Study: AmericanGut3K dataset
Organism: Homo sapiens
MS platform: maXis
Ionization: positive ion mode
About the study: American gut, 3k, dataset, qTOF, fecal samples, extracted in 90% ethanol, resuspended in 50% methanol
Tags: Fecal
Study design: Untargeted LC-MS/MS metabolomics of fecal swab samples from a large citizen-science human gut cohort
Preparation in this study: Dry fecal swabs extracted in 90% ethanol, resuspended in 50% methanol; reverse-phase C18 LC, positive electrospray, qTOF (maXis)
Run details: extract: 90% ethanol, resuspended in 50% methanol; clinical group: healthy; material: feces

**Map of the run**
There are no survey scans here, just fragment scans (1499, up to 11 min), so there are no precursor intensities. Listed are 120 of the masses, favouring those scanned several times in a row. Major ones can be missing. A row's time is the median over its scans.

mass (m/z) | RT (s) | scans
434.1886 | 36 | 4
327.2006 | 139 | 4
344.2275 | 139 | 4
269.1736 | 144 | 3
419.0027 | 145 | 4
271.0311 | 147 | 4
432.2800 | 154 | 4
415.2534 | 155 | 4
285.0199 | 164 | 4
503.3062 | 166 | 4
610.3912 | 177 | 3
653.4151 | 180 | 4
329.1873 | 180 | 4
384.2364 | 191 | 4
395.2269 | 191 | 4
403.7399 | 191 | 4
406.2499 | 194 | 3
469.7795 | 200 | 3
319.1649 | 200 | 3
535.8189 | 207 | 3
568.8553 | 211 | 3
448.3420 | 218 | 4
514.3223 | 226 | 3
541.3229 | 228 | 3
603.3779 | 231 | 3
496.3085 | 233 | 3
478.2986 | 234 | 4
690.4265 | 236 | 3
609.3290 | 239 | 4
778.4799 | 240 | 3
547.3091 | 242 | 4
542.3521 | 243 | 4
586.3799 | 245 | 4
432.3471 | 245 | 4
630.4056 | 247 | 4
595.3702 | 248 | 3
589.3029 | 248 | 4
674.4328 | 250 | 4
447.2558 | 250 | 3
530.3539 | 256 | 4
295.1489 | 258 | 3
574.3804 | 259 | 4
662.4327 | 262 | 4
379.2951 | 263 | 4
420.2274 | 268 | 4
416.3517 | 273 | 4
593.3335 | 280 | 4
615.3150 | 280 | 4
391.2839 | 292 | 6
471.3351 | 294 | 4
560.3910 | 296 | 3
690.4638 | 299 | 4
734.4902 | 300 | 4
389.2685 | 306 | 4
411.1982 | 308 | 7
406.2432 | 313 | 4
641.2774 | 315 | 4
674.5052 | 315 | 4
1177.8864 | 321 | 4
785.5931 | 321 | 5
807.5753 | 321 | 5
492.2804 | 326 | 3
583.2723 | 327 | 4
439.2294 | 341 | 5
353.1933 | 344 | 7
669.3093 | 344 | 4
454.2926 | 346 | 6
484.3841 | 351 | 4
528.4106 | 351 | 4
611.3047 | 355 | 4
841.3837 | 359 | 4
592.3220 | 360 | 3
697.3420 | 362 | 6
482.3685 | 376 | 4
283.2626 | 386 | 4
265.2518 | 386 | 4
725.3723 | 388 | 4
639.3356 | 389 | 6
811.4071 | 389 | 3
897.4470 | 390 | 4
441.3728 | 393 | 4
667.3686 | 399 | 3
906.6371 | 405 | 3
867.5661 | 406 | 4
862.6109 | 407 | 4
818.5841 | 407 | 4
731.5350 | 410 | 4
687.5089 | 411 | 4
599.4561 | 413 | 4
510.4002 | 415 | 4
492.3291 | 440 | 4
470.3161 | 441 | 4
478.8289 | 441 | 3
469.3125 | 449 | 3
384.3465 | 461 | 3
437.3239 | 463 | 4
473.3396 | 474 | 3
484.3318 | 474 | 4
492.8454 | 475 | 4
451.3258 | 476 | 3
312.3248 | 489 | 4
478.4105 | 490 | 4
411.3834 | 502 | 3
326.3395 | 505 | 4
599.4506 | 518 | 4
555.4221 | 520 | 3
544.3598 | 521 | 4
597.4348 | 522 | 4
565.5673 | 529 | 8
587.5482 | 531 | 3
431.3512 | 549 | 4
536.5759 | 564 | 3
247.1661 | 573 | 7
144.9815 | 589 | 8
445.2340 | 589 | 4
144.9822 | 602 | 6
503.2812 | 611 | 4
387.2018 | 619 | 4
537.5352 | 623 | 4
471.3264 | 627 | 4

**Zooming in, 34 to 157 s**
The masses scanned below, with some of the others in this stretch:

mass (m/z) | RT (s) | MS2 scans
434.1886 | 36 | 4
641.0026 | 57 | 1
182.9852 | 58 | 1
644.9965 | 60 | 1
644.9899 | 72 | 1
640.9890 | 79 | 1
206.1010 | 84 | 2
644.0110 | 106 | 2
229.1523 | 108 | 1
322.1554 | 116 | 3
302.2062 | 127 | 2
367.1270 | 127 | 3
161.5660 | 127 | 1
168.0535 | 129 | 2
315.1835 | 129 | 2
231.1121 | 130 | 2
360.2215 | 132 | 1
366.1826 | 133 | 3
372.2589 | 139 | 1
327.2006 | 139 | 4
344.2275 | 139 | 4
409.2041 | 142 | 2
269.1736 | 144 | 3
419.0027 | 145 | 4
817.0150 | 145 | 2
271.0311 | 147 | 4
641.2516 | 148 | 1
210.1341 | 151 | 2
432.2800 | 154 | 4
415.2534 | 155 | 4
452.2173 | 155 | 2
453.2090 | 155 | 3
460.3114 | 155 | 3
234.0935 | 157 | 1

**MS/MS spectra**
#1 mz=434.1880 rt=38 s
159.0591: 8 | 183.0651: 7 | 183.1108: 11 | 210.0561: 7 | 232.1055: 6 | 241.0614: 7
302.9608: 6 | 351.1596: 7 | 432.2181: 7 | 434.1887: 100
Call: Tentative composition C25H28N3O2S+. A better scan would help confirm this.

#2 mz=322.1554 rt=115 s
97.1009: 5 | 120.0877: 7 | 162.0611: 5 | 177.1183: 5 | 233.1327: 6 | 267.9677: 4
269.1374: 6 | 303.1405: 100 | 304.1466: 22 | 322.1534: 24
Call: Tentative composition C19H20N3O2+. A better scan would help confirm this.

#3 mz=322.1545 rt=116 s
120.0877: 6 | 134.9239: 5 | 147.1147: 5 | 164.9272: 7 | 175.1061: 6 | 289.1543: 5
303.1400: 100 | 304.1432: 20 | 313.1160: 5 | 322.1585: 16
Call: Tentative composition C19H20N3O2+. A better scan would help confirm this.

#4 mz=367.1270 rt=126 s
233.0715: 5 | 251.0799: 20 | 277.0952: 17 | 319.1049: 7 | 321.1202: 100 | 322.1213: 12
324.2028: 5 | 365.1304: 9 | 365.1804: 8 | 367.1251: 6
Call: Tentative composition C20H19N2O5+. A better scan would help confirm this.

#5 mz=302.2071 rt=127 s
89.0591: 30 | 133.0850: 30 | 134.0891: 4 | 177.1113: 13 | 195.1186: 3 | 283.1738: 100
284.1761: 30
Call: Likely magnesium adduct ion: MgC16H31O2Na+. Estimated probability 0.53.

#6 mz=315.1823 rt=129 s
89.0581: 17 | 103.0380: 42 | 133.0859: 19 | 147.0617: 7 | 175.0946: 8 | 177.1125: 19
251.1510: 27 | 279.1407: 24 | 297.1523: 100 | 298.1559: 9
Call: Likely magnesium adduct ion: MgC15H31O3S+. Estimated probability 0.50.

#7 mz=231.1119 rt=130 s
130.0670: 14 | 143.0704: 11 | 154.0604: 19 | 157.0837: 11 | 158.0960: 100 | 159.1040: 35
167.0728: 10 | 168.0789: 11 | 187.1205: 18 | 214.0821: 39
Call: [M+H]+ of C13H14N2O2; a weak lead is Tetrahydroharman-3-carboxylic acid, CC1NC(C(=O)O)Cc2c1[nH]c1ccccc21 or something close to it. Estimated probability 0.58.
Possible structures for C13H14N2O2 [M+H]+ (probability): Tetrahydroharman-3-carboxylic acid, CC1NC(C(=O)O)Cc2c1[nH]c1ccccc21 (43%); something else (57%)
Peak formulas, by exact mass: m/z 158.0960 C11H12N+ (loss of C2H3NO2); m/z 159.1040 C11H13N+•

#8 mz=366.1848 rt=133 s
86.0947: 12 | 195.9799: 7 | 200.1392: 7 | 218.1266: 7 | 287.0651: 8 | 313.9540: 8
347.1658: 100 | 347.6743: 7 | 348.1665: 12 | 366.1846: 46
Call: No formula scored well. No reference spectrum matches.

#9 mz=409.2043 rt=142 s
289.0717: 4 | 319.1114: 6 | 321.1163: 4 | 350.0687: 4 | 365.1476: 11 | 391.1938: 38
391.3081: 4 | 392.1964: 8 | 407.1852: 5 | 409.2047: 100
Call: Losses from the precursor: H2O to 391.1938. No formula scored well. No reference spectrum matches.

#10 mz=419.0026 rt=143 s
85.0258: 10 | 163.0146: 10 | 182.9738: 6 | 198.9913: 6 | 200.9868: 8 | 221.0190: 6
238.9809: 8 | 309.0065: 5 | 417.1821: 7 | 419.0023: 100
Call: [M+Na]+ of C12H19Cl3O8; a weak lead is Sucralose, OCC1OC(OC2(CCl)OC(CCl)C(O)C2O)C(O)C(O)C1Cl or something close to it. Estimated probability 0.58.
Peak formulas, by exact mass: m/z 85.0258 C2H6NaO2+; m/z 200.9868 C9H7Cl2O+; m/z 221.0190 C6H11ClNaO5+; m/z 309.0065 C9H16Cl3O5+; m/z 419.0023 C12H19Cl3NaO8+ (precursor)

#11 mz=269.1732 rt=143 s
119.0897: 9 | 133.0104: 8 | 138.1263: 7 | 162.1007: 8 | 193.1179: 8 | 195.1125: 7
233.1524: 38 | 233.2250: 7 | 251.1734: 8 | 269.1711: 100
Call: Losses from the precursor: 2 H2O to 233.1524. No formula scored well. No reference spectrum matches.

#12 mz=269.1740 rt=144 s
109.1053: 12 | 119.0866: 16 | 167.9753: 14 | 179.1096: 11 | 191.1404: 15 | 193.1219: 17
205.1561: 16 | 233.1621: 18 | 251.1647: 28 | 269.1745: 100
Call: Ion formula C15H25O4+; adduct and structure open.

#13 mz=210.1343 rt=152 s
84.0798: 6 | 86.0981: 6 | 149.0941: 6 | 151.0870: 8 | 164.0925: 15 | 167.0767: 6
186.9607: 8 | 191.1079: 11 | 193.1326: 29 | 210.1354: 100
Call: Likely minoxidil, N=c1nc(N2CCCCC2)cc(N)n1O or a close isomer (C9H15N5O, [M+H]+).

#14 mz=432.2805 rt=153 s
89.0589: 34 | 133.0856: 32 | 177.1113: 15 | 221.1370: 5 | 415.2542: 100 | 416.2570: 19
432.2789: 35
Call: [M+NH4]+ of C18H38O10, probably Nonaethylene glycol, OCCOCCOCCOCCOCCOCCOCCOCCOCCO. Estimated probability 0.87.
Possible structures for C18H38O10 [M+NH4]+ (probability): Nonaethylene glycol, OCCOCCOCCOCCOCCOCCOCCOCCOCCO (87%); something else (13%)
Peak formulas, by exact mass: m/z 89.0589 C4H9O2+ from *CCOCCO; m/z 133.0856 C6H13O3+ from *CCOCCOCCO; m/z 177.1113 C8H17O4+ from *CCOCCOCCOCCO; m/z 221.1370 C10H21O5+ from *CCOCCOCCOCCOCCO; m/z 415.2542 C18H39O10+ (loss of NH3); m/z 432.2789 C18H42NO10+ (precursor)

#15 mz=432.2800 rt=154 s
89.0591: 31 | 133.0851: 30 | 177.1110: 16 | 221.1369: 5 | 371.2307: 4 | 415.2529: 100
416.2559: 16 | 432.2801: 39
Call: [M+NH4]+ of C18H38O10, probably Nonaethylene glycol, OCCOCCOCCOCCOCCOCCOCCOCCOCCO. Estimated probability 0.87. Likely class: Organooxygen compounds.
Possible structures for C18H38O10 [M+NH4]+ (probability): Nonaethylene glycol, OCCOCCOCCOCCOCCOCCOCCOCCOCCO (87%); something else (13%)
Peak formulas, by exact mass: m/z 89.0591 C4H9O2+ from *CCOCCO; m/z 133.0851 C6H13O3+ from *CCOCCOCCO; m/z 177.1110 C8H17O4+ from *CCOCCOCCOCCO; m/z 221.1369 C10H21O5+ from *CCOCCOCCOCCOCCO; m/z 415.2529 C18H39O10+ (loss of NH3); m/z 432.2801 C18H42NO10+ (precursor)

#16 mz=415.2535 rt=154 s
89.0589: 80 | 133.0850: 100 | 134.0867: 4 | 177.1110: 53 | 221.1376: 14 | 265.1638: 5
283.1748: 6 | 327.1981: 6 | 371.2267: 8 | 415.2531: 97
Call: Appears at about the same time as scan 14, and together they fit one molecule, C18H38O10, as [M+NH4]+ there and [M+H]+ here. [M+H]+ of Nonaethylene glycol (C18H38O10); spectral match. OCCOCCOCCOCCOCCOCCOCCOCCOCCO. Class: Organic oxygen compounds / Organooxygen compounds.
Peak formulas, by exact mass: m/z 89.0589 C4H9O2+ from *CCOCCO; m/z 133.0850 C6H13O3+ from *CCOCCOCCO; m/z 177.1110 C8H17O4+ from *CCOCCOCCOCCO; m/z 221.1376 C10H21O5+ from *CCOCCOCCOCCOCCO; m/z 265.1638 C12H25O6+ from *CCOCCOCCOCCOCCOCCO; m/z 283.1748 C12H27O7+ from *OCCOCCOCCOCCOCCOCCO; m/z 371.2267 C16H35O9+ (loss of C2H4O); m/z 415.2531 C18H39O10+ (precursor)

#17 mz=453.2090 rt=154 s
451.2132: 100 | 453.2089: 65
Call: Comes out with scan 14, and the two masses fit one molecule, C18H38O10, as [M+NH4]+ there and [M+K]+ here. The ion is then C18H38KO10+.

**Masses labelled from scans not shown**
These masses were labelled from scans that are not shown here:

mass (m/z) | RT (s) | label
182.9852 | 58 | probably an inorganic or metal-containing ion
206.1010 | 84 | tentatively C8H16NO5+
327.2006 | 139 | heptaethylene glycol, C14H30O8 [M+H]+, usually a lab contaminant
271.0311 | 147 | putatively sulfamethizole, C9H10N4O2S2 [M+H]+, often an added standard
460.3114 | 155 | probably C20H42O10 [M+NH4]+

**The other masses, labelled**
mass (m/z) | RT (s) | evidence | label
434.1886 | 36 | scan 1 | tentatively C25H28N3O2S+
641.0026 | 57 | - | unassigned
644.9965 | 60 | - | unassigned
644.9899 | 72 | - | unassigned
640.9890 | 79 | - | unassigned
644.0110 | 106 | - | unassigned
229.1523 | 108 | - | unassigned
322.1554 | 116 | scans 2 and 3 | tentatively C19H20N3O2+
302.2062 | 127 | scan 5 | probably a magnesium adduct ion
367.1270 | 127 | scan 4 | tentatively C20H19N2O5+
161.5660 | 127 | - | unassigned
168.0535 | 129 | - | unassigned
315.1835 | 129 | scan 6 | probably a magnesium adduct ion
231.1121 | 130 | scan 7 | tentatively Tetrahydroharman-3-carboxylic acid or an isomer, C13H14N2O2 [M+H]+
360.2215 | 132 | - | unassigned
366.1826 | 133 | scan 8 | unassigned
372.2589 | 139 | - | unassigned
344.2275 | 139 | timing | probably [M+NH4]+ of the molecule that gives 327.2006 (heptaethylene glycol), usually a lab contaminant
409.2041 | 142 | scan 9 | unassigned
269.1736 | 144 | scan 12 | probably C15H25O4+
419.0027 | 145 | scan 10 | tentatively Sucralose or an isomer, C12H19Cl3O8 [M+Na]+
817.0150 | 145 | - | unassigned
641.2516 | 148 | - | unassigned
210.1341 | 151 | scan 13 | likely minoxidil or an isomer, C9H15N5O [M+H]+
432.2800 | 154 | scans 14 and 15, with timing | probably [M+NH4]+ of the molecule that gives 415.2534 (putatively Nonaethylene glycol), usually a lab contaminant
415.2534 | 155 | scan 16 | putatively Nonaethylene glycol, C18H38O10 [M+H]+, usually a lab contaminant
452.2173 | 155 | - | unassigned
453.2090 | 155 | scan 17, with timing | probably [M+K]+ of the molecule that gives 415.2534 (putatively Nonaethylene glycol), usually a lab contaminant
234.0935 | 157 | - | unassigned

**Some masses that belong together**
- At 139 s, 2 masses probably come from one molecule, heptaethylene glycol (C14H30O8), usually a lab contaminant: 327.2006 [M+H]+ and 344.2275 [M+NH4]+.
- At 155 s, 3 masses probably come from one molecule, putatively Nonaethylene glycol (C18H38O10), usually a lab contaminant: 415.2534 [M+H]+, 432.2800 [M+NH4]+ and 453.2090 [M+K]+.